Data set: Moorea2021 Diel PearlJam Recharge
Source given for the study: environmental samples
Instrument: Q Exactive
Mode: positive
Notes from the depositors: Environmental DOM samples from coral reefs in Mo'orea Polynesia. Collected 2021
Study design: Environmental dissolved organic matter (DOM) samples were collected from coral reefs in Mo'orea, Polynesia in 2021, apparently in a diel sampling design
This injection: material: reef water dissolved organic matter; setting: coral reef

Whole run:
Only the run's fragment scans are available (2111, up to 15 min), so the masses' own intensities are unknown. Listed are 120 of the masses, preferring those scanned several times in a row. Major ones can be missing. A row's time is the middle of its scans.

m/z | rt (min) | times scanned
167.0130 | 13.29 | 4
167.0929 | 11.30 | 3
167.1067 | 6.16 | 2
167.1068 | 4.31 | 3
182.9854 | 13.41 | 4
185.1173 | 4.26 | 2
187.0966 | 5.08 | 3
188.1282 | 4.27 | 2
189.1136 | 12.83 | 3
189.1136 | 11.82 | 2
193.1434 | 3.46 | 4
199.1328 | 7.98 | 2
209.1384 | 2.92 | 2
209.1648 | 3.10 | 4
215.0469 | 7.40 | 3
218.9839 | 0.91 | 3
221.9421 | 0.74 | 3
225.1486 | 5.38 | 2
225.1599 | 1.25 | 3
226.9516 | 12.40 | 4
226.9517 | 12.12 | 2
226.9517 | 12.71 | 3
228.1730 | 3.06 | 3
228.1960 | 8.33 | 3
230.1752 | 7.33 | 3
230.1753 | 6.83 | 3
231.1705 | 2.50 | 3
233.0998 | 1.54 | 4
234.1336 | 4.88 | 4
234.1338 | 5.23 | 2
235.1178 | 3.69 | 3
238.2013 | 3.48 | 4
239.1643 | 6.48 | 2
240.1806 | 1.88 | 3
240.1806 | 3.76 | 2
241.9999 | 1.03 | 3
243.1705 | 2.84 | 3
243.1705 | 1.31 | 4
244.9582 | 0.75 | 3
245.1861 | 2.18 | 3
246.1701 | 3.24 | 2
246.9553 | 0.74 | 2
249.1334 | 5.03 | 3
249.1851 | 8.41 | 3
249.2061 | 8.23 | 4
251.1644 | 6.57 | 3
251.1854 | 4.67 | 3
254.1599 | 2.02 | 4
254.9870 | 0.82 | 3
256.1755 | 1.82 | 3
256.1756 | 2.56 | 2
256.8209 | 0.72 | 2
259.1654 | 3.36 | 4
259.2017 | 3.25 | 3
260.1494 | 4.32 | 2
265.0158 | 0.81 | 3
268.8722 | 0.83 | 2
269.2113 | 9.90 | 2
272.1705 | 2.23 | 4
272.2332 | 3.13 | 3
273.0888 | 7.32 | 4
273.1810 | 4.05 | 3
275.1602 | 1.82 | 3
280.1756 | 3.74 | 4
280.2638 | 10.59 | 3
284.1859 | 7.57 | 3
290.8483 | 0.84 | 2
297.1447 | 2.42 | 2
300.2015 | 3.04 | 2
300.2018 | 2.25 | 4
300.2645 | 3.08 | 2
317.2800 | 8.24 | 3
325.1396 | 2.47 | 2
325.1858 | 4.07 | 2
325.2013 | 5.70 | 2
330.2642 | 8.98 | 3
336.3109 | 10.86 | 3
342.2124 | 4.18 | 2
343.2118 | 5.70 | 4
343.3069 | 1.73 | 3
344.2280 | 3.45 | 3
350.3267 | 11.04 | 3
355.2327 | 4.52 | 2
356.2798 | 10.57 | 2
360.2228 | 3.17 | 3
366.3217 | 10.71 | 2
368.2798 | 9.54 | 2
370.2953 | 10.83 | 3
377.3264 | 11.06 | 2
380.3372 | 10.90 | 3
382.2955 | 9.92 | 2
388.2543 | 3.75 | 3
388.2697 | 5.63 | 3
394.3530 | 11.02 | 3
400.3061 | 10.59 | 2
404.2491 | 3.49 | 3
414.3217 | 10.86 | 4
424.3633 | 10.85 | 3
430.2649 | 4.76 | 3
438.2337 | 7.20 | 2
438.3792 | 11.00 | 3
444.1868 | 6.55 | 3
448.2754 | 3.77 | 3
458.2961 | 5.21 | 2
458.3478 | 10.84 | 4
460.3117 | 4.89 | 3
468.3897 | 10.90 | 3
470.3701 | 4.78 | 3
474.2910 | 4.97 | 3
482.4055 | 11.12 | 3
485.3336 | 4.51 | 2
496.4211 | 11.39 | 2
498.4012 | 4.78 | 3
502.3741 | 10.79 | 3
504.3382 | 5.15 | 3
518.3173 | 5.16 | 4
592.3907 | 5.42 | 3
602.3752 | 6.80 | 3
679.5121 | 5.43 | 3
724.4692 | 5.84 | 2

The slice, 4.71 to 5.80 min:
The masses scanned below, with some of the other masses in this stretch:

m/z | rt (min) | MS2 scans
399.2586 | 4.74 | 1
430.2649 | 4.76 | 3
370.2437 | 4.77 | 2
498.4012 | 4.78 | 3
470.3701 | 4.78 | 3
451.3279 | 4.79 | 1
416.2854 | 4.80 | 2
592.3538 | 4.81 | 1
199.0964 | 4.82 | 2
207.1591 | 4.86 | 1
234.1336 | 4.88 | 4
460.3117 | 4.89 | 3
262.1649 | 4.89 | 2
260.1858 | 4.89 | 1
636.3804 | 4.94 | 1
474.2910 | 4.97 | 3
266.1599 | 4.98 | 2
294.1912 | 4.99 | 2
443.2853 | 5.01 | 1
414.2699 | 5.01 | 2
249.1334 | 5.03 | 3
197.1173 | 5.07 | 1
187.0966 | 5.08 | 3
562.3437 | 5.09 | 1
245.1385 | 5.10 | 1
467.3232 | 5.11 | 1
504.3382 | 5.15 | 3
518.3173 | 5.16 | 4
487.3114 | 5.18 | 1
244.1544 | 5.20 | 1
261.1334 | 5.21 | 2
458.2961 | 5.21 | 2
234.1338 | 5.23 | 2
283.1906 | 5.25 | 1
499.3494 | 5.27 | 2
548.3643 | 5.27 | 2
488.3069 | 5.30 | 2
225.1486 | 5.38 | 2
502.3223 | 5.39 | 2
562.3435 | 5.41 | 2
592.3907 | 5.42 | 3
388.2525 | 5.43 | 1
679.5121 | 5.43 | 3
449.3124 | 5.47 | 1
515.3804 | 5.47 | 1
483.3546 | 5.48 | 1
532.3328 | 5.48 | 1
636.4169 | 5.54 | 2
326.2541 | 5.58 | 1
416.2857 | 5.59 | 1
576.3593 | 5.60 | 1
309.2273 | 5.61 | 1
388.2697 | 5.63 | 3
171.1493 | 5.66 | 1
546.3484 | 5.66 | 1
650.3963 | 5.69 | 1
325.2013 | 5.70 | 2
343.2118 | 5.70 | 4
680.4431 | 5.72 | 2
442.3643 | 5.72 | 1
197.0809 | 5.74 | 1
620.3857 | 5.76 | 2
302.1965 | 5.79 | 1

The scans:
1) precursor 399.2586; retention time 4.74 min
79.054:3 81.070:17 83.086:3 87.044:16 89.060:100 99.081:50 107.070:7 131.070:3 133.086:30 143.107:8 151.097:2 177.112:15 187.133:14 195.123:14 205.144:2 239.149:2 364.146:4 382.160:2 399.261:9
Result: Composition C18H39O9+; not identified further.
Peak assignments: 81.070 = C6H9+; 87.044 = C4H7O2+; 89.060 = C4H9O2+; 99.081 = C6H11O+; 107.070 = C4H11O3+; 133.086 = C6H13O3+; 143.107 = C8H15O2+; 177.112 = C8H17O4+; 187.133 = C10H19O3+; 195.123 = C8H19O5+; 399.261 = C18H39O9+ precursor

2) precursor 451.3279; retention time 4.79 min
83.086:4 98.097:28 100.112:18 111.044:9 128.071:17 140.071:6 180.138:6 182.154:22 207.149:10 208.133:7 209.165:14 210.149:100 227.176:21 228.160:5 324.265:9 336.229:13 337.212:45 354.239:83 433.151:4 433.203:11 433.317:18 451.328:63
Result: C24H43N4O4+; most likely C24H42N4O4 as [M+H]+. No structure assigned.
Possible structures for C24H42N4O4 [M+H]+ (probability): O=C1CCCCC(=O)NCCCCCCNC(=O)CCCCC(=O)NCCCCC=CN1 (in silico) 0.15; none of these 0.85
Peak assignments: 83.086 = C6H11+; 98.097 = C6H12N+; 100.112 = C6H14N+; 111.044 = C6H7O2+; 128.071 = C6H10NO2+; 140.071 = C7H10NO2+; 180.138 = C11H18NO+; 182.154 = C11H20NO+; 207.149 = C12H19N2O+; 208.133 = C12H18NO2+; 209.165 = C12H21N2O+; 210.149 = C12H20NO2+; 227.176 = C12H23N2O2+; 228.160 = C12H22NO3+; 324.265 = C18H34N3O2+; 336.229 = C18H30N3O3+; 337.212 = C18H29N2O4+; 354.239 = C18H32N3O4+ loss of C6H11N; 433.317 = C24H41N4O3+ loss of H2O; 451.328 = C24H43N4O4+ precursor

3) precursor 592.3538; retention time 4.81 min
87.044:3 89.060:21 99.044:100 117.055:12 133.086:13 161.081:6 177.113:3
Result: C25H54NO14+; most likely C25H50O14 as [M+NH4]+. No structure assigned. Likely class: Carboxylic acids and derivatives.
Possible structures for C25H50O14 [M+NH4]+ (probability): O=C(O)CCOCCOCCOCCOCCOCCOCCOCCOCCOCCOCCOCCO 0.09; COC(=O)COCCOCCOCCOCCOCCOCCOCCOCCOCCOCCOCCO 0.04; O=C(CCOCCOCCOCCOCCOCCOCCO)OCCOCCOCCOCCOCCO (in silico) 0.03; none of these 0.84
Peak assignments: 89.060 = C4H9O2+; 99.044 = C5H7O2+; 117.055 = C5H9O3+; 133.086 = C6H13O3+; 161.081 = C7H13O4+

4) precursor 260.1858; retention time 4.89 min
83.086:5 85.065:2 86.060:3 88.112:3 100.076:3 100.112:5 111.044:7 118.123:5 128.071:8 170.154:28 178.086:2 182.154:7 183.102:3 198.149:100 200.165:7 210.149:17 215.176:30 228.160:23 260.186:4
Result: Ion formula probably C13H26NO4+.
Peak assignments: 83.086 = C6H11+; 100.112 = C6H14N+; 111.044 = C6H7O2+; 118.123 = C6H16NO+; 128.071 = C6H10NO2+; 170.154 = C10H20NO+ loss of C3H6O3; 182.154 = C11H20NO+ loss of C2H6O3; 198.149 = C11H20NO2+ loss of C2H6O2; 200.165 = C11H22NO2+ loss of C2H4O2; 210.149 = C12H20NO2+; 228.160 = C12H22NO3+ loss of CH4O; 260.186 = C13H26NO4+ precursor

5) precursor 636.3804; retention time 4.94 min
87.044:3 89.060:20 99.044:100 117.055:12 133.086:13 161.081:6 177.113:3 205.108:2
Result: C27H58NO15+; most likely C27H54O15 as [M+NH4]+. No structure assigned.
Peak assignments: 89.060 = C4H9O2+; 99.044 = C5H7O2+; 117.055 = C5H9O3+; 133.086 = C6H13O3+; 161.081 = C7H13O4+

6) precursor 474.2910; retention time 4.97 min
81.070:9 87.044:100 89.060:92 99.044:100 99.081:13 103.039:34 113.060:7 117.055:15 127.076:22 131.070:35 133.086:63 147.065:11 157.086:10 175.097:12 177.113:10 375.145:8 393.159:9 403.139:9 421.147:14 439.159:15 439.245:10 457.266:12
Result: C20H44NO11+; most likely C20H40O11 as [M+NH4]+. No structure assigned.
Possible structures for C20H40O11 [M+NH4]+ (probability): COC(=O)CCOCCOCCOCCOCCOCCOCCOCCOCCO 0.45; none of these 0.55
Peak assignments: 81.070 = C6H9+; 87.044 = C4H7O2+; 89.060 = C4H9O2+; 99.044 = C5H7O2+; 99.081 = C6H11O+; 103.039 = C4H7O3+; 113.060 = C6H9O2+; 117.055 = C5H9O3+; 127.076 = C7H11O2+; 131.070 = C6H11O3+; 133.086 = C6H13O3+; 147.065 = C6H11O4+; 157.086 = C8H13O3+; 175.097 = C8H15O4+; 177.113 = C8H17O4+; 457.266 = C20H41O11+ loss of NH3

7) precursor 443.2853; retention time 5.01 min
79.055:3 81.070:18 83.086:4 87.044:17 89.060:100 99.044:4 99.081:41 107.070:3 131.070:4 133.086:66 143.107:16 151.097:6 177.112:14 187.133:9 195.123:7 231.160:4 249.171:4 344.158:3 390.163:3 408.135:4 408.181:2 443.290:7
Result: C20H43O10+; most likely C20H42O10 as [M+H]+. No structure assigned.
Possible structures for C20H42O10 [M+H]+ (probability): CCC(CO)(COCCOCCOCCO)COCCOCCOCCOCCO (in silico) 0.08; CCC(COCCOCCO)(COCCOCCO)COCCOCCOCCO 0.07; CCC(O)COCCOCCOCCOCCOCCOCCOCCOCCO 0.04; OCCOCCOCCOCCOCCCCC(O)COCCOCCOCCO (in silico) 0.03; none of these 0.78
Peak assignments: 81.070 = C6H9+; 83.086 = C6H11+; 87.044 = C4H7O2+; 89.060 = C4H9O2+; 99.081 = C6H11O+; 131.070 = C6H11O3+; 133.086 = C6H13O3+; 143.107 = C8H15O2+; 151.097 = C6H15O4+; 177.112 = C8H17O4+; 187.133 = C10H19O3+; 195.123 = C8H19O5+; 443.290 = C20H43O10+ precursor

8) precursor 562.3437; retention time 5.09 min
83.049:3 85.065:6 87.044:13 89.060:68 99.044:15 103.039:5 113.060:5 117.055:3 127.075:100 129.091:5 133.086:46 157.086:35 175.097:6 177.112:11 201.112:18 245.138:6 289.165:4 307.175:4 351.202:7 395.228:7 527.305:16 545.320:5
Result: C24H52NO13+; most likely C24H48O13 as [M+NH4]+. No structure assigned.
Peak assignments: 85.065 = C5H9O+; 87.044 = C4H7O2+; 89.060 = C4H9O2+; 99.044 = C5H7O2+; 103.039 = C4H7O3+; 113.060 = C6H9O2+; 127.075 = C7H11O2+; 129.091 = C7H13O2+; 133.086 = C6H13O3+; 157.086 = C8H13O3+; 175.097 = C8H15O4+; 177.112 = C8H17O4+; 201.112 = C10H17O4+; 245.138 = C12H21O5+; 289.165 = C14H25O6+; 527.305 = C24H47O12+ loss of H2O + NH3

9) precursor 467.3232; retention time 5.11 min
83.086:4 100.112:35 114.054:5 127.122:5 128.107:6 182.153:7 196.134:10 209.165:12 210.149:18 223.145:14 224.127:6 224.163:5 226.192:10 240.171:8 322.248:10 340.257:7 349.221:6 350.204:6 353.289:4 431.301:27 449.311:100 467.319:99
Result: Losses from the precursor: 2 H2O to 431.301. Small ions: 100.112 C6H14N+. Formula: undetermined. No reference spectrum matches.

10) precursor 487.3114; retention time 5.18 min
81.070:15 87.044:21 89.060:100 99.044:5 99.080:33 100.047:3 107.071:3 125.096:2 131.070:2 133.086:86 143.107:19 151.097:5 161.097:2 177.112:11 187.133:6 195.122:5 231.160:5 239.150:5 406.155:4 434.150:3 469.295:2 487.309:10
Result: C22H47O11+; most likely C22H46O11 as [M+H]+. No structure assigned. Likely class: Organooxygen compounds.
Peak assignments: 81.070 = C6H9+; 87.044 = C4H7O2+; 89.060 = C4H9O2+; 99.044 = C5H7O2+; 99.080 = C6H11O+; 133.086 = C6H13O3+; 143.107 = C8H15O2+; 151.097 = C6H15O4+; 177.112 = C8H17O4+; 187.133 = C10H19O3+; 195.122 = C8H19O5+; 231.160 = C12H23O4+; 239.150 = C10H23O6+; 487.309 = C22H47O11+ precursor

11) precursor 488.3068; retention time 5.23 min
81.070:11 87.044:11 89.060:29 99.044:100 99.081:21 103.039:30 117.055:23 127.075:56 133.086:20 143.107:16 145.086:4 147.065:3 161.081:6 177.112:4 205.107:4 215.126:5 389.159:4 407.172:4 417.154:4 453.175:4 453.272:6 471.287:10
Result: Ion formula probably C21H46NO11+.
Possible structures for C21H42O11 [M+NH4]+ (probability): COCC(OC)C(OC)C(OC1OC(COC)C(OC)C(OC)C1OC)C(COC)OC 0.38; COCC(OC)C(OC)C(OC)C(COC1OC(COC)C(OC)C(OC)C1OC)OC 0.04; COCC(OC)C(OC)C(OC1OC(CCO)C(OC)C(OC)C1OC)C(CCO)OC 0.03; none of these 0.55
Peak assignments: 81.070 = C6H9+; 87.044 = C4H7O2+; 89.060 = C4H9O2+; 99.044 = C5H7O2+; 99.081 = C6H11O+; 103.039 = C4H7O3+; 117.055 = C5H9O3+; 127.075 = C7H11O2+; 133.086 = C6H13O3+; 143.107 = C8H15O2+; 161.081 = C7H13O4+; 177.112 = C8H17O4+

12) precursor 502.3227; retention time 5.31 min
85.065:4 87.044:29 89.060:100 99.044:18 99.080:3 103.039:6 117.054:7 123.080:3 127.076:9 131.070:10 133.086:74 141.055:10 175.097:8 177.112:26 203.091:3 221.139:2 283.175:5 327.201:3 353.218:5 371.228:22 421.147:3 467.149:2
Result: Composition C22H48NO11+; not identified further.
Possible structures (probability): NCCOCCOCCOCCOCCOCCOCCOCCOCCOCCOCCO as [M+H]+ 0.14; C=COCCOCCOCCOCCOCCOCCOCCOCCOCCOCCO as [M+NH4]+ 0.14; 1,4,7,10,13,16,19,22,25,28,31-undecaoxacyclotritriacontane, C1COCCOCCOCCOCCOCCOCCOCCOCCOCCOCCO1 as [M+NH4]+ 0.06; CC(C)(C)OC(=O)COCCOCCOCCOCCOCCOCCOCCOCCO as [M+NH4]+ 0.03; none of these 0.63
Peak assignments: 85.065 = C5H9O+; 87.044 = C4H7O2+; 89.060 = C4H9O2+; 99.044 = C5H7O2+; 103.039 = C4H7O3+; 117.054 = C5H9O3+; 127.076 = C7H11O2+; 131.070 = C6H11O3+; 133.086 = C6H13O3+; 141.055 = C7H9O3+; 175.097 = C8H15O4+; 177.112 = C8H17O4+; 283.175 = C12H27O7+; 353.218 = C16H33O8+; 371.228 = C16H35O9+

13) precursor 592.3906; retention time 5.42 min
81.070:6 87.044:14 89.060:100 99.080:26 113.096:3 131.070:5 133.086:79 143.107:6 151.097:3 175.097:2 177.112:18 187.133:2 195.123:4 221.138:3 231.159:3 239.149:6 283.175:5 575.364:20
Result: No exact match. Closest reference: dodecaethylene glycol, OCCOCCOCCOCCOCCOCCOCCOCCOCCOCCOCCOCCO ([M+NH4]+ 564.3590), shifted by +28.0313 (+C2H4). Ion C26H58NO13+, neutral C26H54O13. The link is tentative.
Peak assignments: 87.044 = C4H7O2+; 89.060 = C4H9O2+; 131.070 = C6H11O3+; 133.086 = C6H13O3+; 175.097 = C8H15O4+; 177.112 = C8H17O4+; 221.138 = C10H21O5+; 575.364 = C26H55O13+ loss of NH3

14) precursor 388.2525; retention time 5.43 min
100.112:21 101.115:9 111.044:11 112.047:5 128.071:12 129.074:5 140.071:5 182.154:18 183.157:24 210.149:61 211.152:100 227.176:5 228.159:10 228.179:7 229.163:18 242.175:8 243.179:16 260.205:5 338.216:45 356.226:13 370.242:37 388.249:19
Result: Ion formula probably C19H35N2O6+. The selected precursor is its M+1 isotope peak.

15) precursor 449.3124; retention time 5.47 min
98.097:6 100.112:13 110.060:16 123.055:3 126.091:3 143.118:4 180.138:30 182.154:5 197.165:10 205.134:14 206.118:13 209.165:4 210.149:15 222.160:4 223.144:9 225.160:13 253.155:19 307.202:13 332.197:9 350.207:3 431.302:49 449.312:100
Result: Composition C24H41N4O4+; not identified further.
Peak assignments: 98.097 = C6H12N+; 100.112 = C6H14N+; 110.060 = C6H8NO+; 123.055 = C6H7N2O+; 126.091 = C7H12NO+; 143.118 = C7H15N2O+; 180.138 = C11H18NO+; 182.154 = C11H20NO+; 197.165 = C11H21N2O+; 205.134 = C12H17N2O+; 206.118 = C12H16NO2+; 209.165 = C12H21N2O+; 210.149 = C12H20NO2+; 222.160 = C12H20N3O+; 223.144 = C12H19N2O2+; 225.160 = C12H21N2O2+; 253.155 = C13H21N2O3+; 307.202 = C17H27N2O3+; 332.197 = C18H26N3O3+; 350.207 = C18H28N3O4+ loss of C6H13N; 431.302 = C24H39N4O3+ loss of H2O; 449.312 = C24H41N4O4+ precursor

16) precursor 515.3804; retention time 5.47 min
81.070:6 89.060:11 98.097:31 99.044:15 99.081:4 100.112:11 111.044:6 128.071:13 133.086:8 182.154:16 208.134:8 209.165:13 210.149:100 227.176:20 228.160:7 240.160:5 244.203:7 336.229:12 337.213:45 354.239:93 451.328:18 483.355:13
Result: Losses from the precursor: CH4O to 483.355. Small ions: 133.086 C6H13O3+, 128.071 C6H10NO2+, 111.044 C6H7O2+, 100.112 C6H14N+, 99.044 C5H7O2+, 98.097 C6H12N+, 89.060 C4H9O2+, 81.070 C6H9+. Formula candidates: C26H51N4O6+, score 0.41. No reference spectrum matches.

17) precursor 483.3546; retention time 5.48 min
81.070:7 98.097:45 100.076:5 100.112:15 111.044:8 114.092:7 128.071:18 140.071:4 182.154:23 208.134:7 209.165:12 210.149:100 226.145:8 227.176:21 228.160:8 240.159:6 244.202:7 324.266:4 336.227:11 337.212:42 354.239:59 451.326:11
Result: C25H47N4O5+; most likely C25H46N4O5 as [M+H]+. No structure assigned.
Peak assignments: 81.070 = C6H9+; 98.097 = C6H12N+; 100.076 = C5H10NO+; 100.112 = C6H14N+; 111.044 = C6H7O2+; 114.092 = C6H12NO+; 128.071 = C6H10NO2+; 140.071 = C7H10NO2+; 182.154 = C11H20NO+; 208.134 = C12H18NO2+; 209.165 = C12H21N2O+; 210.149 = C12H20NO2+; 227.176 = C12H23N2O2+; 228.160 = C12H22NO3+; 240.159 = C13H22NO3+; 244.202 = C12H26N3O2+; 337.212 = C18H29N2O4+; 354.239 = C18H32N3O4+

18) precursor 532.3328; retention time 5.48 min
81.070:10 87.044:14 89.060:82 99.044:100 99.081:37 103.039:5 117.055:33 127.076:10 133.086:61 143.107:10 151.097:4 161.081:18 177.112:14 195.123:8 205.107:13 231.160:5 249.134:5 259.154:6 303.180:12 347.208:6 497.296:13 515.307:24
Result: C23H50NO12+; most likely C23H46O12 as [M+NH4]+. No structure assigned.
Peak assignments: 81.070 = C6H9+; 87.044 = C4H7O2+; 89.060 = C4H9O2+; 99.044 = C5H7O2+; 99.081 = C6H11O+; 103.039 = C4H7O3+; 117.055 = C5H9O3+; 127.076 = C7H11O2+; 133.086 = C6H13O3+; 143.107 = C8H15O2+; 151.097 = C6H15O4+; 161.081 = C7H13O4+; 177.112 = C8H17O4+; 195.123 = C8H19O5+; 205.107 = C9H17O5+; 231.160 = C12H23O4+; 249.134 = C11H21O6+; 259.154 = C13H23O5+; 497.296 = C23H45O11+ loss of H2O + NH3; 515.307 = C23H47O12+ loss of NH3

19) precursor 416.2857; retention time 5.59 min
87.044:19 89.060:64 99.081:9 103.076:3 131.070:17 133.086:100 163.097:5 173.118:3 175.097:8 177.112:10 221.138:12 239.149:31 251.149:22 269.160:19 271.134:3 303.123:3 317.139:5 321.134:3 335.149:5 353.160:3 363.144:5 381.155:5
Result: C18H42NO9+; most likely C18H38O9 as [M+NH4]+. No structure assigned.
Possible structures for C18H38O9 [M+NH4]+ (probability): OCCOCCOCCOCCCCOCCOCCOCCOCCO 0.20; OCCOCCOCCOCCCOCCCOCCOCCOCCO 0.16; none of these 0.64
Peak assignments: 87.044 = C4H7O2+; 89.060 = C4H9O2+; 99.081 = C6H11O+; 131.070 = C6H11O3+; 133.086 = C6H13O3+; 163.097 = C7H15O4+; 175.097 = C8H15O4+; 177.112 = C8H17O4+; 221.138 = C10H21O5+; 239.149 = C10H23O6+; 269.160 = C11H25O7+

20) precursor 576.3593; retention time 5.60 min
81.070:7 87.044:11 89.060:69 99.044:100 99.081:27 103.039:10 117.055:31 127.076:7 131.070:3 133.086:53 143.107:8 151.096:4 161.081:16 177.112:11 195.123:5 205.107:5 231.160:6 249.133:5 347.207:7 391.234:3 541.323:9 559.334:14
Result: C25H54NO13+; most likely C25H50O13 as [M+NH4]+. No structure assigned.
Peak assignments: 81.070 = C6H9+; 87.044 = C4H7O2+; 89.060 = C4H9O2+; 99.044 = C5H7O2+; 99.081 = C6H11O+; 103.039 = C4H7O3+; 117.055 = C5H9O3+; 127.076 = C7H11O2+; 133.086 = C6H13O3+; 143.107 = C8H15O2+; 161.081 = C7H13O4+; 177.112 = C8H17O4+; 195.123 = C8H19O5+; 205.107 = C9H17O5+; 231.160 = C12H23O4+; 249.133 = C11H21O6+; 541.323 = C25H49O12+ loss of H2O + NH3; 559.334 = C25H51O13+ loss of NH3

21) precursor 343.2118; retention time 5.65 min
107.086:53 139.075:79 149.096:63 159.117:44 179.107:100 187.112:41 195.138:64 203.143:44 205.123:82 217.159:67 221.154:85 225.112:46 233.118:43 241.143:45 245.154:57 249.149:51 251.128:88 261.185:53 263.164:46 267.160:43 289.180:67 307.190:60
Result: C18H31O6+; most likely C18H30O6 as [M+H]+. No structure assigned.
Peak assignments: 107.086 = C8H11+; 139.075 = C8H11O2+; 149.096 = C10H13O+; 159.117 = C12H15+; 179.107 = C11H15O2+; 187.112 = C13H15O+; 195.138 = C12H19O2+; 217.159 = C15H21O+; 221.154 = C14H21O2+; 225.112 = C12H17O4+; 241.143 = C13H21O4+; 245.154 = C16H21O2+; 249.149 = C15H21O3+; 261.185 = C17H25O2+; 263.164 = C16H23O3+; 267.160 = C15H23O4+ loss of C3H8O2; 289.180 = C18H25O3+ loss of 3 H2O; 307.190 = C18H27O4+ loss of 2 H2O

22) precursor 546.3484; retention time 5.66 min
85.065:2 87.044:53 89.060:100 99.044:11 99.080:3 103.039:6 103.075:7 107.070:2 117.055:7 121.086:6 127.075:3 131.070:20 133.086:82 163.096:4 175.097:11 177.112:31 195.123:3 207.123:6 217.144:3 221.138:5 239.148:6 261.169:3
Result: C24H52NO12+; most likely C24H48O12 as [M+NH4]+. No structure assigned. Likely class: Organooxygen compounds.
Possible structures (probability): C=COCCOCCOCCOCCOCCOCCOCCOCCOCCOCCOCCO as [M+NH4]+ 0.25; C1COCCOCCOCCOCCOCCOCCOCCOCCOCCOCCOCCO1 as [M+NH4]+ 0.07; NCCOCCOCCOCCOCCOCCOCCOCCOCCOCCOCCOCCO as [M+H]+ 0.05; C=CCOCC(O)COCCOCCOCCOCCOCCOCCOCCOCCOCCO as [M+NH4]+ (in silico) 0.03; none of these 0.60
Peak assignments: 87.044 = C4H7O2+; 89.060 = C4H9O2+; 99.044 = C5H7O2+; 103.039 = C4H7O3+; 103.075 = C5H11O2+; 117.055 = C5H9O3+; 121.086 = C5H13O3+; 131.070 = C6H11O3+; 133.086 = C6H13O3+; 175.097 = C8H15O4+; 177.112 = C8H17O4+; 207.123 = C9H19O5+; 221.138 = C10H21O5+; 239.148 = C10H23O6+

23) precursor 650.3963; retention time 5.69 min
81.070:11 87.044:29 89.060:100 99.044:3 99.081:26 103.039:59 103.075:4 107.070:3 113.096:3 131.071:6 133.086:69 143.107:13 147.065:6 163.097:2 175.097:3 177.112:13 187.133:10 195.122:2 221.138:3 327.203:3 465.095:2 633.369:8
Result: C28H60NO15+; most likely C28H56O15 as [M+NH4]+. No structure assigned.
Peak assignments: 81.070 = C6H9+; 87.044 = C4H7O2+; 89.060 = C4H9O2+; 99.081 = C6H11O+; 103.039 = C4H7O3+; 131.071 = C6H11O3+; 133.086 = C6H13O3+; 143.107 = C8H15O2+; 147.065 = C6H11O4+; 177.112 = C8H17O4+; 187.133 = C10H19O3+; 633.369 = C28H57O15+ loss of NH3

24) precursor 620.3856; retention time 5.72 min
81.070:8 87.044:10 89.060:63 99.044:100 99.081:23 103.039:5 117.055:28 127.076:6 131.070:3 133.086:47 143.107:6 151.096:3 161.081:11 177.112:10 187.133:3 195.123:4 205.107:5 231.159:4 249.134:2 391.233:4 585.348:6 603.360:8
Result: C27H58NO14+; most likely C27H54O14 as [M+NH4]+. No structure assigned.
Peak assignments: 81.070 = C6H9+; 87.044 = C4H7O2+; 89.060 = C4H9O2+; 99.044 = C5H7O2+; 99.081 = C6H11O+; 103.039 = C4H7O3+; 117.055 = C5H9O3+; 127.076 = C7H11O2+; 133.086 = C6H13O3+; 143.107 = C8H15O2+; 161.081 = C7H13O4+; 177.112 = C8H17O4+; 205.107 = C9H17O5+; 585.348 = C27H53O13+ loss of H2O + NH3; 603.360 = C27H55O14+ loss of NH3

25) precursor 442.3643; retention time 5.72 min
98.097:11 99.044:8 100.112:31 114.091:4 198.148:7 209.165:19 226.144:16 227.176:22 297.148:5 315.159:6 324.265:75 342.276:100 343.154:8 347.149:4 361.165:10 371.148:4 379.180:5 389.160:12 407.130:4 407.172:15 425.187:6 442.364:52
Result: Ion formula probably C24H48N3O4+.
Peak assignments: 98.097 = C6H12N+; 99.044 = C5H7O2+; 100.112 = C6H14N+; 114.091 = C6H12NO+; 198.148 = C11H20NO2+; 209.165 = C12H21N2O+; 226.144 = C12H20NO3+; 227.176 = C12H23N2O2+; 324.265 = C18H34N3O2+; 342.276 = C18H36N3O3+; 442.364 = C24H48N3O4+ precursor

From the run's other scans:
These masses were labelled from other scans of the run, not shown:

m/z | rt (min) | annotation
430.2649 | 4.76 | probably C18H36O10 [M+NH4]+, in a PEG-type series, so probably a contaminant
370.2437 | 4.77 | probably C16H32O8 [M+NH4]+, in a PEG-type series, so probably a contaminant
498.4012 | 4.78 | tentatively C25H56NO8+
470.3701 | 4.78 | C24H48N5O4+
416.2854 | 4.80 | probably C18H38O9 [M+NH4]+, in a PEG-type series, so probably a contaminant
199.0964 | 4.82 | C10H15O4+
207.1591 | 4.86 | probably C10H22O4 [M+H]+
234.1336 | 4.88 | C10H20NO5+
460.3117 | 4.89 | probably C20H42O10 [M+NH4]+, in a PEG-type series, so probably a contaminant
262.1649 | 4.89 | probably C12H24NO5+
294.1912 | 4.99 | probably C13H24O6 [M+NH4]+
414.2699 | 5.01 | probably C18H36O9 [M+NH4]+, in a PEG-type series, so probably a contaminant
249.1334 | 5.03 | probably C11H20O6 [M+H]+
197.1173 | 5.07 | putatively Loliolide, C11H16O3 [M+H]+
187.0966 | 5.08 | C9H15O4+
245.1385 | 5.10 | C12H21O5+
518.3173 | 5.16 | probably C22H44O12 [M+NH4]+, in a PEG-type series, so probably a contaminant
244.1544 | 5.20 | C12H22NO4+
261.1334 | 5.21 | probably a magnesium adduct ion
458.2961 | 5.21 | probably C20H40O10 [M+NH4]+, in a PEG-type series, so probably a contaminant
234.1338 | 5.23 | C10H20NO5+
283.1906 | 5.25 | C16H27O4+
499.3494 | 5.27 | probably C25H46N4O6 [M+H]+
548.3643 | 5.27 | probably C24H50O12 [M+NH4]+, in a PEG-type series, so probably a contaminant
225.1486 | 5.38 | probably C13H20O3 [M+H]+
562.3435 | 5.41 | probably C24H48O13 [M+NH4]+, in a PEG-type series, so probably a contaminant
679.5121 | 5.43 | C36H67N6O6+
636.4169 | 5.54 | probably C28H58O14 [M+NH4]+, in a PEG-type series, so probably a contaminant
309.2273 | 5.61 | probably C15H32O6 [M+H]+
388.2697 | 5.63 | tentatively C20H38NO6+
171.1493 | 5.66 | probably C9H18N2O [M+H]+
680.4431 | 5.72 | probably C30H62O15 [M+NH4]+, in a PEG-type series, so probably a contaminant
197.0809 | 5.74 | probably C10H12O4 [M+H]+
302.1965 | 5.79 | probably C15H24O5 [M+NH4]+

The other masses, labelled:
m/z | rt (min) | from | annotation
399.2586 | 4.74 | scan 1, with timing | probably [M+H]+ of the molecule that gives 416.2854 (C18H38O9), in a PEG-type series, so probably a contaminant
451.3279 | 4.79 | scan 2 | probably C24H42N4O4 [M+H]+
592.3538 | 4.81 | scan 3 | probably C25H50O14 [M+NH4]+, in a PEG-type series, so probably a contaminant
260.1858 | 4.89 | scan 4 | tentatively C13H26NO4+
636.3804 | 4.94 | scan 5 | probably C27H54O15 [M+NH4]+, in a PEG-type series, so probably a contaminant
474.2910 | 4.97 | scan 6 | probably C20H40O11 [M+NH4]+, in a PEG-type series, so probably a contaminant
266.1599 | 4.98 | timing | probably [M+NH4]+ of the molecule that gives 249.1334 (C11H20O6)
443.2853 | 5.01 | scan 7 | probably C20H42O10 [M+H]+, in a PEG-type series, so probably a contaminant
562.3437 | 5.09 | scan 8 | probably C24H48O13 [M+NH4]+, in a PEG-type series, so probably a contaminant
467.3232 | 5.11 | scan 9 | unknown
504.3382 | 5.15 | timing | probably [M+NH4]+ of the molecule that gives 487.3114 (C22H46O11), in a PEG-type series, so probably a contaminant
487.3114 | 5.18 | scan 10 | probably C22H46O11 [M+H]+, in a PEG-type series, so probably a contaminant
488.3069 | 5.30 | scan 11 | tentatively C21H46NO11+, in a PEG-type series, so probably a contaminant
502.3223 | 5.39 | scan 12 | C22H48NO11+, in a PEG-type series, so probably a contaminant
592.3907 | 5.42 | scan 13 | probably C26H54O13 [M+NH4]+, in a PEG-type series, so probably a contaminant
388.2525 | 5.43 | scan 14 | perhaps an isotope peak of C19H35N2O6+
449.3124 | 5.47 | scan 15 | C24H41N4O4+
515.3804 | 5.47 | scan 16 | unknown
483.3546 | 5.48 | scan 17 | probably C25H46N4O5 [M+H]+
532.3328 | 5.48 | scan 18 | probably C23H46O12 [M+NH4]+, in a PEG-type series, so probably a contaminant
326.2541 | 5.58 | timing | probably [M+NH4]+ of the molecule that gives 309.2273 (C15H32O6)
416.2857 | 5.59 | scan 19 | probably C18H38O9 [M+NH4]+
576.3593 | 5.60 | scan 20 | probably C25H50O13 [M+NH4]+, in a PEG-type series, so probably a contaminant
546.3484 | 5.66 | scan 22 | probably C24H48O12 [M+NH4]+, in a PEG-type series, so probably a contaminant
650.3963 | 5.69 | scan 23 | probably C28H56O15 [M+NH4]+
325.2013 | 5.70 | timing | probably [M+H-H2O]+ of the molecule that gives 343.2118 (C18H30O6)
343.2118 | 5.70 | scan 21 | probably C18H30O6 [M+H]+
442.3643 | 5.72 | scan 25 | tentatively C24H48N3O4+
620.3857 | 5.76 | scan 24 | probably C27H54O14 [M+NH4]+, in a PEG-type series, so probably a contaminant

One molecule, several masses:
- At 4.80 min, 2 masses probably come from one molecule, C18H38O9, in a PEG-type series, so probably a contaminant: 416.2854 [M+NH4]+ and 399.2586 [M+H]+.
- At 5.03 min, 2 masses probably come from one molecule, C11H20O6: 249.1334 [M+H]+ and 266.1599 [M+NH4]+.
- At 5.18 min, 2 masses probably come from one molecule, C22H46O11, in a PEG-type series, so probably a contaminant: 487.3114 [M+H]+ and 504.3382 [M+NH4]+.
- At 5.61 min, 2 masses probably come from one molecule, C15H32O6: 309.2273 [M+H]+ and 326.2541 [M+NH4]+.
- At 5.70 min, 2 masses probably come from one molecule, C18H30O6: 343.2118 [M+H]+ and 325.2013 [M+H-H2O]+.